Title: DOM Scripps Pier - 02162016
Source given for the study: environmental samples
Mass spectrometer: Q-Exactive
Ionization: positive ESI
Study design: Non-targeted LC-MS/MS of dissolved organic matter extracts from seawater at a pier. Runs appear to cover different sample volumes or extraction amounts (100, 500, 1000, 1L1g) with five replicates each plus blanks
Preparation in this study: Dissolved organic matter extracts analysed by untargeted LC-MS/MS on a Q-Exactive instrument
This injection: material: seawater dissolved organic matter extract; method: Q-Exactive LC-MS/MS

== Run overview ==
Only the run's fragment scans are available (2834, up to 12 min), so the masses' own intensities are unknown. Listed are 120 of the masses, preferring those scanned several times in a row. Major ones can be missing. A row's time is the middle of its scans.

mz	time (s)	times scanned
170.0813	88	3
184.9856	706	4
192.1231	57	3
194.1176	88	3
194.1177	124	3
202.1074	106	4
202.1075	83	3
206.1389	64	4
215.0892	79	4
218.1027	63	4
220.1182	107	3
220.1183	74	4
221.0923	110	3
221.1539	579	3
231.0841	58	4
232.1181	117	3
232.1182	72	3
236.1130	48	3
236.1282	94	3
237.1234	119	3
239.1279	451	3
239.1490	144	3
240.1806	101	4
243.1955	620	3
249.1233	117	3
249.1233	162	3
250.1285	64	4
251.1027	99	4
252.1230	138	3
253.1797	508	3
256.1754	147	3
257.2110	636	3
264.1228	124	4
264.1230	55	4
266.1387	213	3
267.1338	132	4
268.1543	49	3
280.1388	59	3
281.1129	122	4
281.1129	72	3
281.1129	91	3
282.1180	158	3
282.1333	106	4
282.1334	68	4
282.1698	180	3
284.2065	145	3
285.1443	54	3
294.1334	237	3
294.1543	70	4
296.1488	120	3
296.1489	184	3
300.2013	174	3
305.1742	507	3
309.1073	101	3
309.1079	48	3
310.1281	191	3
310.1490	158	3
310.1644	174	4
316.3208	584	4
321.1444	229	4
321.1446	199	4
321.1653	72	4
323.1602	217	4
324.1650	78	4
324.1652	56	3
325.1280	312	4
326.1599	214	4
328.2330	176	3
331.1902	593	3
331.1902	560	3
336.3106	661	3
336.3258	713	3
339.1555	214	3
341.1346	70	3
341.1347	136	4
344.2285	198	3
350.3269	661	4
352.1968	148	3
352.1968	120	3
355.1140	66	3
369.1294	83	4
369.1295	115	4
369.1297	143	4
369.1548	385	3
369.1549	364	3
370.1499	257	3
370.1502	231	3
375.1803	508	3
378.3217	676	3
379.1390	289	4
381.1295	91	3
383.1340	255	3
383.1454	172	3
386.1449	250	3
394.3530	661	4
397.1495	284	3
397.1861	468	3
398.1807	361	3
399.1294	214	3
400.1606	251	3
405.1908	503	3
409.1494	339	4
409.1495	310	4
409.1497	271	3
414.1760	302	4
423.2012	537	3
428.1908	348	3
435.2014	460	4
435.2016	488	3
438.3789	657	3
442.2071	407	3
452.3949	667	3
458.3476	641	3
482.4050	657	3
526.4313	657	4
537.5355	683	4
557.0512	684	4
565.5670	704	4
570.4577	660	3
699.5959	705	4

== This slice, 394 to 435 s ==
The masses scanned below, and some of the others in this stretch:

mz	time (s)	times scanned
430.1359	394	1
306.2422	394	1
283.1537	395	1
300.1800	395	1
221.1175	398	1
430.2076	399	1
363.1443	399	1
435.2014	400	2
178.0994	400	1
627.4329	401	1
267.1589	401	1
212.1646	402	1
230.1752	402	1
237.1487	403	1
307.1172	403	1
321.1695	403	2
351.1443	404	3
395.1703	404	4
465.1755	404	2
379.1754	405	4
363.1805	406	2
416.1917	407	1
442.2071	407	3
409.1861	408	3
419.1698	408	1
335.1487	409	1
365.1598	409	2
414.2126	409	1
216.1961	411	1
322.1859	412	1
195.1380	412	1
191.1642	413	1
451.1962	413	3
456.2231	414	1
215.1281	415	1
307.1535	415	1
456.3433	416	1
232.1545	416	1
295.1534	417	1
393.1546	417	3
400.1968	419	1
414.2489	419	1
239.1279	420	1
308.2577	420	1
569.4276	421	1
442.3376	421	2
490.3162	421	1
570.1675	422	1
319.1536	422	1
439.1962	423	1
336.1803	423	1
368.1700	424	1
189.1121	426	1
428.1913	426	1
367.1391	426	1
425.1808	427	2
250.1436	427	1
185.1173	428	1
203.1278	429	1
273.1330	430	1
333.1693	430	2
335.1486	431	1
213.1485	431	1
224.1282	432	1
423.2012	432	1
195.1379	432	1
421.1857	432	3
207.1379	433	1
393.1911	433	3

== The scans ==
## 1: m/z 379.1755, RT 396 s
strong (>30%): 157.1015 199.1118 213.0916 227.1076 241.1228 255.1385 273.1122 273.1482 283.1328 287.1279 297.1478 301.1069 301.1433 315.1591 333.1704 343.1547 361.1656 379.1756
Composition C20H27O7+; not identified further.
Assigned peaks: 379.1756 C20H27O7+ precursor; 361.1656 C20H25O6+ loss of H2O; 343.1547 C20H23O5+ loss of 2 H2O; 333.1704 C19H25O5+ loss of CH2O2; 315.1591 C19H23O4+ loss of CH2O2 + H2O; 301.1433 C18H21O4+ loss of C2H6O3; 301.1069 C17H17O5+; 297.1478 C19H21O3+; 287.1279 C17H19O4+ loss of C3H8O3; 283.1328 C18H19O3+; 273.1482 C17H21O3+; 273.1122 C16H17O4+; 255.1385 C17H19O2+; 241.1228 C16H17O2+; 227.1076 C15H15O2+; 213.0916 C14H13O2+; 199.1118 C14H15O+; 157.1015 C12H13+

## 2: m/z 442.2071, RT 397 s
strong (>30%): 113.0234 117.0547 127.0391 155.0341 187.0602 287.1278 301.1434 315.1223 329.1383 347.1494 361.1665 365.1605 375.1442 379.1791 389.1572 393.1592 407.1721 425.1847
Likely formula C21H28O9 ([M+NH4]+, ion C21H32NO9+).
Assigned peaks: 375.1442 C20H23O7+; 365.1605 C19H25O7+ loss of C2H7NO2; 347.1494 C19H23O6+; 329.1383 C19H21O5+; 315.1223 C18H19O5+; 301.1434 C18H21O4+; 187.0602 C8H11O5+; 155.0341 C7H7O4+; 127.0391 C6H7O3+; 117.0547 C5H9O3+; 113.0234 C5H5O3+

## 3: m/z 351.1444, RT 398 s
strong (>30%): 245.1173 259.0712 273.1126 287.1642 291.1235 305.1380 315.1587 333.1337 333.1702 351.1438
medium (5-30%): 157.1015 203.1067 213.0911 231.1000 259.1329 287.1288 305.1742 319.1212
Likely formula C18H22O7 ([M+H]+, ion C18H23O7+).
Assigned peaks: 351.1438 C18H23O7+ precursor; 333.1337 C18H21O6+ loss of H2O; 305.1380 C17H21O5+ loss of CH2O2; 291.1235 C16H19O5+ loss of C2H4O2; 287.1288 C17H19O4+ loss of CH2O2 + H2O; 273.1126 C16H17O4+ loss of C2H6O3; 259.1329 C16H19O3+ loss of C2H4O4; 245.1173 C15H17O3+; 213.0911 C14H13O2+; 203.1067 C13H15O2+; 157.1015 C12H13+

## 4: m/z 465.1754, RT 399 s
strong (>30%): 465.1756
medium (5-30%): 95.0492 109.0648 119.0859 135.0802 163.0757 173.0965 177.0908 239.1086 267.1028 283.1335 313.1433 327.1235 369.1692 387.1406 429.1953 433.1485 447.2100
Tentative composition C23H29O10+.
Assigned peaks: 465.1756 C23H29O10+ precursor; 433.1485 C22H25O9+ loss of CH4O; 369.1692 C22H25O5+ loss of CH4O5; 327.1235 C19H19O5+; 313.1433 C19H21O4+; 283.1335 C18H19O3+; 267.1028 C17H15O3+; 177.0908 C11H13O2+; 173.0965 C12H13O+; 163.0757 C10H11O2+; 135.0802 C9H11O+; 119.0859 C9H11+; 109.0648 C7H9O+; 95.0492 C6H7O+

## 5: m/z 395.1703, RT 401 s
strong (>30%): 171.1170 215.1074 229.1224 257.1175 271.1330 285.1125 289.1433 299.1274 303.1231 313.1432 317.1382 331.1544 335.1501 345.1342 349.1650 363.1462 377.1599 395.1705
Composition C20H27O8+; not identified further.
Assigned peaks: 395.1705 C20H27O8+ precursor; 377.1599 C20H25O7+ loss of H2O; 349.1650 C19H25O6+ loss of CH2O2; 345.1342 C19H21O6+; 335.1501 C18H23O6+ loss of C2H4O2; 331.1544 C19H23O5+ loss of CH2O2 + H2O; 317.1382 C18H21O5+ loss of C2H6O3; 313.1432 C19H21O4+; 303.1231 C17H19O5+ loss of C3H8O3; 299.1274 C18H19O4+; 289.1433 C17H21O4+; 285.1125 C17H17O4+; 271.1330 C17H19O3+; 257.1175 C16H17O3+; 229.1224 C15H17O2+; 215.1074 C14H15O2+; 171.1170 C13H15+

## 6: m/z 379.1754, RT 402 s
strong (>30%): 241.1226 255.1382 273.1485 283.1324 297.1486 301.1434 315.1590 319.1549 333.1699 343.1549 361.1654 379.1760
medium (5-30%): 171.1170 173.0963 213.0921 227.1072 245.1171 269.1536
Likely formula C20H26O7 ([M+H]+, ion C20H27O7+).
Assigned peaks: 379.1760 C20H27O7+ precursor; 361.1654 C20H25O6+ loss of H2O; 343.1549 C20H23O5+ loss of 2 H2O; 333.1699 C19H25O5+ loss of CH2O2; 319.1549 C18H23O5+ loss of C2H4O2; 315.1590 C19H23O4+ loss of CH2O2 + H2O; 301.1434 C18H21O4+ loss of C2H6O3; 297.1486 C19H21O3+; 283.1324 C18H19O3+; 273.1485 C17H21O3+; 269.1536 C18H21O2+; 255.1382 C17H19O2+; 245.1171 C15H17O3+; 241.1226 C16H17O2+; 227.1072 C15H15O2+; 213.0921 C14H13O2+; 173.0963 C12H13O+; 171.1170 C13H15+

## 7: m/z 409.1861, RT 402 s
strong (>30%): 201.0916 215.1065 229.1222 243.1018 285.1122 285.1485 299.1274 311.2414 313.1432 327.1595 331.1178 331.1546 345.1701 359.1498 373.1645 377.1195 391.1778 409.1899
Tentative composition C21H29O8+.
Assigned peaks: 409.1899 C21H29O8+ precursor; 373.1645 C21H25O6+ loss of 2 H2O; 359.1498 C20H23O6+; 345.1701 C20H25O5+ loss of CH2O2 + H2O; 331.1546 C19H23O5+ loss of C2H6O3; 331.1178 C18H19O6+; 327.1595 C20H23O4+; 313.1432 C19H21O4+; 299.1274 C18H19O4+; 285.1485 C18H21O3+; 243.1018 C15H15O3+; 229.1222 C15H17O2+; 215.1065 C14H15O2+; 201.0916 C13H13O2+

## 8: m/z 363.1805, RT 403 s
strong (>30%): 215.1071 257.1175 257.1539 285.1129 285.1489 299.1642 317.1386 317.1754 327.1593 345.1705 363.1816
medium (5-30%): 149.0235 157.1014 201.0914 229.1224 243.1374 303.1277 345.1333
Likely formula C20H26O6 ([M+H]+, ion C20H27O6+).
Assigned peaks: 363.1816 C20H27O6+ precursor; 345.1705 C20H25O5+ loss of H2O; 327.1593 C20H23O4+ loss of 2 H2O; 317.1754 C19H25O4+ loss of CH2O2; 317.1386 C18H21O5+ loss of C2H6O; 299.1642 C19H23O3+ loss of CH2O2 + H2O; 285.1489 C18H21O3+ loss of C2H6O3; 285.1129 C17H17O4+; 257.1539 C17H21O2+; 257.1175 C16H17O3+; 243.1374 C16H19O2+; 229.1224 C15H17O2+; 215.1071 C14H15O2+; 201.0914 C13H13O2+; 157.1014 C12H13+; 149.0235 C8H5O3+

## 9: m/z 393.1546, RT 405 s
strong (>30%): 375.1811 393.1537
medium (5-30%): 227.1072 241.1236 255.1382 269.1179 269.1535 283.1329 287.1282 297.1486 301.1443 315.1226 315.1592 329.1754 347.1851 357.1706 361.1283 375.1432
Likely formula C20H24O8 ([M+H]+, ion C20H25O8+).
Assigned peaks: 393.1537 C20H25O8+ precursor; 375.1432 C20H23O7+ loss of H2O; 361.1283 C19H21O7+ loss of CH4O; 315.1592 C19H23O4+ loss of CH2O4; 315.1226 C18H19O5+ loss of C2H6O3; 301.1443 C18H21O4+ loss of C2H4O4; 297.1486 C19H21O3+ loss of CH4O5; 287.1282 C17H19O4+; 283.1329 C18H19O3+; 269.1535 C18H21O2+; 269.1179 C17H17O3+; 255.1382 C17H19O2+; 227.1072 C15H15O2+

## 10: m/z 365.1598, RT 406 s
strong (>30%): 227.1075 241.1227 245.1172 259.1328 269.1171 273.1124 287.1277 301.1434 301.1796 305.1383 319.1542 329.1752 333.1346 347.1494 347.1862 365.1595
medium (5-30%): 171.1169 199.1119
Likely formula C19H24O7 ([M+H]+, ion C19H25O7+).
Assigned peaks: 365.1595 C19H25O7+ precursor; 347.1494 C19H23O6+ loss of H2O; 333.1346 C18H21O6+ loss of CH4O; 319.1542 C18H23O5+ loss of CH2O2; 305.1383 C17H21O5+ loss of C2H4O2; 301.1434 C18H21O4+ loss of CH2O2 + H2O; 287.1277 C17H19O4+ loss of C2H6O3; 273.1124 C16H17O4+ loss of C3H8O3; 269.1171 C17H17O3+; 259.1328 C16H19O3+; 245.1172 C15H17O3+; 241.1227 C16H17O2+; 227.1075 C15H15O2+; 199.1119 C14H15O+; 171.1169 C13H15+

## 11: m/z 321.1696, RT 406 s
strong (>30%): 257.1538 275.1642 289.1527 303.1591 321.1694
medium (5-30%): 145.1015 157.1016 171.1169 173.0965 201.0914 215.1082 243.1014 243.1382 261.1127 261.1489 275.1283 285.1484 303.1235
Likely formula C18H24O5 ([M+H]+, ion C18H25O5+).
Assigned peaks: 321.1694 C18H25O5+ precursor; 303.1591 C18H23O4+ loss of H2O; 285.1484 C18H21O3+ loss of 2 H2O; 275.1642 C17H23O3+ loss of CH2O2; 275.1283 C16H19O4+ loss of C2H6O; 261.1489 C16H21O3+ loss of C2H4O2; 261.1127 C15H17O4+ loss of C3H8O; 257.1538 C17H21O2+ loss of CH2O2 + H2O; 243.1382 C16H19O2+ loss of C2H6O3; 243.1014 C15H15O3+; 201.0914 C13H13O2+; 173.0965 C12H13O+; 171.1169 C13H15+; 157.1016 C12H13+; 145.1015 C11H13+

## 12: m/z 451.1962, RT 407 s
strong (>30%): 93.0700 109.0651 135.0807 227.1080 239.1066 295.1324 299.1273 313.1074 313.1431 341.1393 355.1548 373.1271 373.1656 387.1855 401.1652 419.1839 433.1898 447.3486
Tentative composition C23H31O9+.
Assigned peaks: 373.1656 C21H25O6+ loss of C2H6O3; 355.1548 C21H23O5+; 341.1393 C20H21O5+; 313.1431 C19H21O4+; 299.1273 C18H19O4+; 239.1066 C16H15O2+; 135.0807 C9H11O+; 109.0651 C7H9O+; 93.0700 C7H9+

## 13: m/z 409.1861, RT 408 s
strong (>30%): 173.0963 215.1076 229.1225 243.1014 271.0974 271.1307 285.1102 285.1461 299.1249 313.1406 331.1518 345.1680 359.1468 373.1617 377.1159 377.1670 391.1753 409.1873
Likely formula C21H28O8 ([M+H]+, ion C21H29O8+). A better scan would help confirm this.
Assigned peaks: 409.1873 C21H29O8+ precursor; 391.1753 C21H27O7+ loss of H2O; 243.1014 C15H15O3+; 229.1225 C15H17O2+; 215.1076 C14H15O2+; 173.0963 C12H13O+

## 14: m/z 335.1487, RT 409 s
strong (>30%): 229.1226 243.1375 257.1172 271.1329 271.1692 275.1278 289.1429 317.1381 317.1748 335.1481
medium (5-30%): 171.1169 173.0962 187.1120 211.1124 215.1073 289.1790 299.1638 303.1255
Likely formula C18H22O6 ([M+H]+, ion C18H23O6+).
Assigned peaks: 335.1481 C18H23O6+ precursor; 317.1381 C18H21O5+ loss of H2O; 289.1429 C17H21O4+ loss of CH2O2; 275.1278 C16H19O4+ loss of C2H4O2; 271.1329 C17H19O3+ loss of CH2O2 + H2O; 257.1172 C16H17O3+ loss of C2H6O3; 243.1375 C16H19O2+ loss of C2H4O4; 229.1226 C15H17O2+; 215.1073 C14H15O2+; 211.1124 C15H15O+; 187.1120 C13H15O+; 173.0962 C12H13O+; 171.1169 C13H15+

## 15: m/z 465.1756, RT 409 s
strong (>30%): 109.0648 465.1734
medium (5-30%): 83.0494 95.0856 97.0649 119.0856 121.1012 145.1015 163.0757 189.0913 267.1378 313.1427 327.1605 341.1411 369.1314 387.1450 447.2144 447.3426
Tentative composition C23H29O10+.
Assigned peaks: 465.1734 C23H29O10+ precursor; 387.1450 C21H23O7+ loss of C2H6O3; 327.1605 C20H23O4+; 313.1427 C19H21O4+; 267.1378 C18H19O2+; 189.0913 C12H13O2+; 163.0757 C10H11O2+; 145.1015 C11H13+; 121.1012 C9H13+; 119.0856 C9H11+; 109.0648 C7H9O+; 97.0649 C6H9O+; 95.0856 C7H11+; 83.0494 C5H7O+

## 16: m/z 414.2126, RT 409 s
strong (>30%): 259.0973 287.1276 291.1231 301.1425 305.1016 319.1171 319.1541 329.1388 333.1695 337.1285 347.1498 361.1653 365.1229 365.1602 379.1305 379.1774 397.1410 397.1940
Composition C20H32NO8+; not identified further.
Assigned peaks: 365.1602 C19H25O7+; 361.1653 C20H25O6+ loss of 2 H2O + NH3; 347.1498 C19H23O6+; 337.1285 C17H21O7+; 333.1695 C19H25O5+; 329.1388 C19H21O5+; 319.1541 C18H23O5+; 319.1171 C17H19O6+; 287.1276 C17H19O4+

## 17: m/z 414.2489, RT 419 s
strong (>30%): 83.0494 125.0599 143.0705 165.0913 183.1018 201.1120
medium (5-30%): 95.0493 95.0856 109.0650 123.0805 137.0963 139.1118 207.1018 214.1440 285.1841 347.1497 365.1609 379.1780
Likely formula C21H35NO7 ([M+H]+, ion C21H36NO7+).
Assigned peaks: 214.1440 C11H20NO3+; 207.1018 C12H15O3+; 201.1120 C10H17O4+; 183.1018 C10H15O3+; 165.0913 C10H13O2+; 143.0705 C7H11O3+; 139.1118 C9H15O+; 137.0963 C9H13O+; 125.0599 C7H9O2+; 123.0805 C8H11O+; 109.0650 C7H9O+; 95.0856 C7H11+; 95.0493 C6H7O+; 83.0494 C5H7O+

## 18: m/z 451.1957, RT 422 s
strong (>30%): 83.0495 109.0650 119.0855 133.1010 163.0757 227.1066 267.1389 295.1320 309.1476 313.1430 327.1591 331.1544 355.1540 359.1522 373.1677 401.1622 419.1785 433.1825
Likely formula C23H30O9 ([M+H]+, ion C23H31O9+).
Assigned peaks: 355.1540 C21H23O5+; 331.1544 C19H23O5+; 327.1591 C20H23O4+; 313.1430 C19H21O4+; 267.1389 C18H19O2+; 227.1066 C15H15O2+; 163.0757 C10H11O2+; 133.1010 C10H13+; 119.0855 C9H11+; 109.0650 C7H9O+; 83.0495 C5H7O+

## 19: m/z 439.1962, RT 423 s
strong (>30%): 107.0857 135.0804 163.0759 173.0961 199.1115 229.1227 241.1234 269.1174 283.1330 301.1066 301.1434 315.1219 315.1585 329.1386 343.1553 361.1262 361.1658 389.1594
Tentative composition C22H31O9+. A better scan would help confirm this.
Assigned peaks: 389.1594 C21H25O7+; 361.1658 C20H25O6+ loss of C2H6O3; 343.1553 C20H23O5+; 329.1386 C19H21O5+; 315.1585 C19H23O4+; 301.1434 C18H21O4+; 241.1234 C16H17O2+; 229.1227 C15H17O2+; 199.1115 C14H15O+; 173.0961 C12H13O+; 163.0759 C10H11O2+; 135.0804 C9H11O+; 107.0857 C8H11+

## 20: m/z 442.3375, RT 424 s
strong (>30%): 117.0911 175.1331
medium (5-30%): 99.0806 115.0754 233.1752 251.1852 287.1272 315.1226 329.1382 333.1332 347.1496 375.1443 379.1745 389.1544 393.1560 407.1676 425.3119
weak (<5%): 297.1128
[M+NH4]+ of C21H44O8; probably PPG (7), CC(O)COC(C)COC(C)COC(C)COC(C)COC(C)COC(C)CO or a near isomer. Likely class: Organooxygen compounds.
Possible structures for C21H44O8 [M+NH4]+ (probability): PPG (7), CC(O)COC(C)COC(C)COC(C)COC(C)COC(C)COC(C)CO: 10%; something else: 90%
Assigned peaks: 425.3119 C21H45O8+ loss of NH3; 251.1852 C12H27O5+; 233.1752 C12H25O4+; 175.1331 C9H19O3+; 117.0911 C6H13O2+; 115.0754 C6H11O2+; 99.0806 C6H11O+

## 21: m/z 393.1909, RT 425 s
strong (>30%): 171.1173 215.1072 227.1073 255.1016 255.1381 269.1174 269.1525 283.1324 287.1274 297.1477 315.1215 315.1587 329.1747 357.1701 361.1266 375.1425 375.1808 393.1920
Likely formula C21H28O7 ([M+H]+, ion C21H29O7+).
Assigned peaks: 393.1920 C21H29O7+ precursor; 375.1808 C21H27O6+ loss of H2O; 357.1701 C21H25O5+ loss of 2 H2O; 329.1747 C20H25O4+ loss of CH2O2 + H2O; 315.1587 C19H23O4+ loss of C2H6O3; 297.1477 C19H21O3+; 287.1274 C17H19O4+; 283.1324 C18H19O3+; 255.1381 C17H19O2+; 227.1073 C15H15O2+; 215.1072 C14H15O2+; 171.1173 C13H15+

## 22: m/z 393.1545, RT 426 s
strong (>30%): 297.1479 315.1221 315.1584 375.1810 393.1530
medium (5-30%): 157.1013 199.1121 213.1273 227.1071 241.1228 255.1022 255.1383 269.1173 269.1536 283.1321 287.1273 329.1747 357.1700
Likely formula C20H24O8 ([M+H]+, ion C20H25O8+).
Assigned peaks: 393.1530 C20H25O8+ precursor; 315.1584 C19H23O4+ loss of CH2O4; 315.1221 C18H19O5+ loss of C2H6O3; 297.1479 C19H21O3+ loss of CH4O5; 287.1273 C17H19O4+; 283.1321 C18H19O3+; 269.1536 C18H21O2+; 269.1173 C17H17O3+; 255.1383 C17H19O2+; 255.1022 C16H15O3+; 241.1228 C16H17O2+; 227.1071 C15H15O2+; 213.1273 C15H17O+; 199.1121 C14H15O+; 157.1013 C12H13+

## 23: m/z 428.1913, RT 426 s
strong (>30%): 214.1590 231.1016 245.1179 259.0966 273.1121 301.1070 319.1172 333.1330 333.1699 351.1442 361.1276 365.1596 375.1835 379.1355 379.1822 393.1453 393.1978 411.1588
Composition C20H30NO9+; not identified further.
Assigned peaks: 365.1596 C19H25O7+ loss of CH5NO2; 361.1276 C19H21O7+; 351.1442 C18H23O7+ loss of C2H7NO2; 333.1699 C19H25O5+ loss of CH5NO4; 333.1330 C18H21O6+; 319.1172 C17H19O6+; 301.1070 C17H17O5+; 245.1179 C15H17O3+; 231.1016 C14H15O3+; 214.1590 C15H20N+

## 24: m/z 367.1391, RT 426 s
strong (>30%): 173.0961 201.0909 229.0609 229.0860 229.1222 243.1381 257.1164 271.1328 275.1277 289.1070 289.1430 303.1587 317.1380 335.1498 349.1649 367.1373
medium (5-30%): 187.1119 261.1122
Tentative composition C18H23O8+.
Assigned peaks: 367.1373 C18H23O8+ precursor; 289.1430 C17H21O4+ loss of CH2O4; 289.1070 C16H17O5+ loss of C2H6O3; 275.1277 C16H19O4+ loss of C2H4O4; 271.1328 C17H19O3+ loss of CH4O5; 261.1122 C15H17O4+; 243.1381 C16H19O2+; 229.1222 C15H17O2+; 229.0860 C14H13O3+; 201.0909 C13H13O2+; 187.1119 C13H15O+; 173.0961 C12H13O+

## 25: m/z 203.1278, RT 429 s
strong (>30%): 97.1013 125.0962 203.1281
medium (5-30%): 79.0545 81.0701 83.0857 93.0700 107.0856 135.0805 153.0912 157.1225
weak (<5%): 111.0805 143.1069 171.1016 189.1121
[M+H]+ of C10H18O4; a weak lead is COC(=O)CCCCCCCC(=O)O or something close to it.
Possible structures for C10H18O4 [M+H]+ (probability): COC(=O)CCCCCCCC(=O)O: 39%; Sebacic acid, O=C(O)CCCCCCCCC(=O)O: 9%; something else: 52%
Assigned peaks: 203.1281 C10H19O4+ precursor; 157.1225 C9H17O2+ loss of CH2O2; 153.0912 C9H13O2+; 135.0805 C9H11O+; 125.0962 C8H13O+ loss of C2H6O3; 107.0856 C8H11+; 97.1013 C7H13+; 93.0700 C7H9+; 83.0857 C6H11+; 81.0701 C6H9+; 79.0545 C6H7+

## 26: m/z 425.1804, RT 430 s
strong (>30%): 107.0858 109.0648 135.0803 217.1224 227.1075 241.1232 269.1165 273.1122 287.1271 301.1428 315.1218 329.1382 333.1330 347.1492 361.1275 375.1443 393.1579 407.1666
Composition C21H29O9+; not identified further.
Assigned peaks: 375.1443 C20H23O7+; 361.1275 C19H21O7+; 347.1492 C19H23O6+ loss of C2H6O3; 333.1330 C18H21O6+ loss of C3H8O3; 329.1382 C19H21O5+; 301.1428 C18H21O4+; 287.1271 C17H19O4+; 273.1122 C16H17O4+; 241.1232 C16H17O2+; 227.1075 C15H15O2+; 217.1224 C14H17O2+; 135.0803 C9H11O+; 109.0648 C7H9O+; 107.0858 C8H11+

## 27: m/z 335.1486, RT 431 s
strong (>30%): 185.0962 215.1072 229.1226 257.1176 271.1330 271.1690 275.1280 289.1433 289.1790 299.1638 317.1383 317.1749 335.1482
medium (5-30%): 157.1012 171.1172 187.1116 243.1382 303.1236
Composition C18H23O6+; not identified further.
Assigned peaks: 335.1482 C18H23O6+ precursor; 317.1383 C18H21O5+ loss of H2O; 303.1236 C17H19O5+ loss of CH4O; 289.1433 C17H21O4+ loss of CH2O2; 275.1280 C16H19O4+ loss of C2H4O2; 271.1330 C17H19O3+ loss of CH2O2 + H2O; 257.1176 C16H17O3+ loss of C2H6O3; 243.1382 C16H19O2+ loss of C2H4O4; 229.1226 C15H17O2+; 215.1072 C14H15O2+; 187.1116 C13H15O+; 185.0962 C13H13O+; 171.1172 C13H15+; 157.1012 C12H13+

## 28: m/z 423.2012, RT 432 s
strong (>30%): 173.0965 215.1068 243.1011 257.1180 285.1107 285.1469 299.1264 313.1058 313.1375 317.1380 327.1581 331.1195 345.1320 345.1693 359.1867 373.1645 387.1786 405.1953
Likely formula C22H30O8 ([M+H]+, ion C22H31O8+).
Assigned peaks: 373.1645 C21H25O6+; 359.1867 C21H27O5+ loss of CH2O2 + H2O; 345.1693 C20H25O5+ loss of C2H6O3; 317.1380 C18H21O5+; 257.1180 C16H17O3+; 243.1011 C15H15O3+; 215.1068 C14H15O2+; 173.0965 C12H13O+

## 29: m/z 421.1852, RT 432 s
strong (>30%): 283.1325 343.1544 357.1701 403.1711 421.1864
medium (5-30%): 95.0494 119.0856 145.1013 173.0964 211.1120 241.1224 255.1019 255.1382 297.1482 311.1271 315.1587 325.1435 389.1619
Likely formula C22H28O8 ([M+H]+, ion C22H29O8+).
Assigned peaks: 421.1864 C22H29O8+ precursor; 357.1701 C21H25O5+ loss of CH2O2 + H2O; 343.1544 C20H23O5+ loss of C2H6O3; 325.1435 C20H21O4+; 315.1587 C19H23O4+; 311.1271 C19H19O4+; 297.1482 C19H21O3+; 283.1325 C18H19O3+; 255.1382 C17H19O2+; 255.1019 C16H15O3+; 241.1224 C16H17O2+; 211.1120 C15H15O+; 173.0964 C12H13O+; 145.1013 C11H13+; 119.0856 C9H11+; 95.0494 C6H7O+

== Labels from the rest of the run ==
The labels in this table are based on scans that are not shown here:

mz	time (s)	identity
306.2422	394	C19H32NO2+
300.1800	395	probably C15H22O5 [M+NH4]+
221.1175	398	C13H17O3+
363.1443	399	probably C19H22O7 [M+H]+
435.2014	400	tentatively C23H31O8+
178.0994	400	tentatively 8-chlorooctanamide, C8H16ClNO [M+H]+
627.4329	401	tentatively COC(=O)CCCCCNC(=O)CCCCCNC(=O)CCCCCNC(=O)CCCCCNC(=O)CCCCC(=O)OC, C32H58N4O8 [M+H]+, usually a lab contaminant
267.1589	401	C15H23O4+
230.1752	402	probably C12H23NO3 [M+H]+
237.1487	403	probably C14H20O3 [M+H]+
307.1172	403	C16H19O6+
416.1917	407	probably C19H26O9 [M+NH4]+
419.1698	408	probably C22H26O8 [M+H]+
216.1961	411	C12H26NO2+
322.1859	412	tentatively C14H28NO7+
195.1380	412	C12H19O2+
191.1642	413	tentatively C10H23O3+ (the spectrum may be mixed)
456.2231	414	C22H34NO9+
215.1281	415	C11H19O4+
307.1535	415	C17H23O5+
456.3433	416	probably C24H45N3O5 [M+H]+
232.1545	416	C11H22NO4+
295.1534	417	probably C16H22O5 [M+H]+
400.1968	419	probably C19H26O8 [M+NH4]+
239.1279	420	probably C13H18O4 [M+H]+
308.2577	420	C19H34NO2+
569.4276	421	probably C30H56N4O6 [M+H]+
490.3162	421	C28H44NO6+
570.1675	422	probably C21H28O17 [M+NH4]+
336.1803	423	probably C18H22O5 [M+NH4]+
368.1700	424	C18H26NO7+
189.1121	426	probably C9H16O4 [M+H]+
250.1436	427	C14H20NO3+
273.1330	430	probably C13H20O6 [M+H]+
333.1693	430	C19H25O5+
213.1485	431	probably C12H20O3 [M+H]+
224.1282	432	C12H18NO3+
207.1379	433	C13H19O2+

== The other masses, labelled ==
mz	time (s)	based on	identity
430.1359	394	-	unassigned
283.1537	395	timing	probably [M+H]+ of the molecule that gives 300.1800 (C15H22O5)
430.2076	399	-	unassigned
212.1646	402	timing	probably [M+H-H2O]+ of the molecule that gives 230.1752 (C12H23NO3)
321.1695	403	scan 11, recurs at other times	probably C18H24O5 [M+H]+ (perhaps background, or a peak's tail)
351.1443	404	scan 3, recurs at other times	probably C18H22O7 [M+H]+ (perhaps background, or a peak's tail)
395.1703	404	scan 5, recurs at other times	C20H27O8+ (perhaps background, or a peak's tail)
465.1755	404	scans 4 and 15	tentatively C23H29O10+
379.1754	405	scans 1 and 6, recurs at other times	probably C20H26O7 [M+H]+ (perhaps background, or a peak's tail)
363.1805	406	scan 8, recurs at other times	probably C20H26O6 [M+H]+ (perhaps background, or a peak's tail)
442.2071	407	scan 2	probably C21H28O9 [M+NH4]+
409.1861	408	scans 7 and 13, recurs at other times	probably C21H28O8 [M+H]+ (perhaps background, or a peak's tail)
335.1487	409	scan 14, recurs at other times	probably C18H22O6 [M+H]+ (perhaps background, or a peak's tail)
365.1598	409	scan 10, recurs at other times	probably C19H24O7 [M+H]+ (perhaps background, or a peak's tail)
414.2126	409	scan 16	C20H32NO8+
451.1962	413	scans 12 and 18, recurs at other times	probably C23H30O9 [M+H]+ (perhaps background, or a peak's tail)
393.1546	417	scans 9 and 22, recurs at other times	probably C20H24O8 [M+H]+ (perhaps background, or a peak's tail)
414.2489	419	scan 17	probably C21H35NO7 [M+H]+
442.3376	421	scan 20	likely PPG (7) or an isomer, C21H44O8 [M+NH4]+, usually a lab contaminant
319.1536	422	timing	probably [M+H]+ of the molecule that gives 336.1803 (C18H22O5)
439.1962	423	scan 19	tentatively C22H31O9+
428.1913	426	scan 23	C20H30NO9+
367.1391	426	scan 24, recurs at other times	tentatively C18H23O8+ (perhaps background, or a peak's tail)
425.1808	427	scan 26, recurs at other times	C21H29O9+ (perhaps background, or a peak's tail)
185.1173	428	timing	probably [M+H-H2O]+ of the molecule that gives 203.1278 (tentatively COC(=O)CCCCCCCC(=O)O or an isomer)
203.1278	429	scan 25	tentatively COC(=O)CCCCCCCC(=O)O or an isomer, C10H18O4 [M+H]+
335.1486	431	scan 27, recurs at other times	C18H23O6+ (perhaps background, or a peak's tail)
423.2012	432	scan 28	probably C22H30O8 [M+H]+
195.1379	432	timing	probably [M+H-H2O]+ of the molecule that gives 213.1485 (C12H20O3)
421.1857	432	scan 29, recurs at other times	probably C22H28O8 [M+H]+ (perhaps background, or a peak's tail)
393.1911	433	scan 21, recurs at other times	probably C21H28O7 [M+H]+ (perhaps background, or a peak's tail)

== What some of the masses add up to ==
- At 395 s, 2 masses probably come from one molecule, C15H22O5: 300.1800 [M+NH4]+ and 283.1537 [M+H]+.
- At 402 s, 2 masses probably come from one molecule, C12H23NO3: 230.1752 [M+H]+ and 212.1646 [M+H-H2O]+.
- At 423 s, 2 masses probably come from one molecule, C18H22O5: 336.1803 [M+NH4]+ and 319.1536 [M+H]+.
- At 429 s, 2 masses probably come from one molecule, tentatively COC(=O)CCCCCCCC(=O)O or an isomer (C10H18O4): 203.1278 [M+H]+ and 185.1173 [M+H-H2O]+.
- At 431 s, 2 masses probably come from one molecule, C12H20O3: 213.1485 [M+H]+ and 195.1379 [M+H-H2O]+.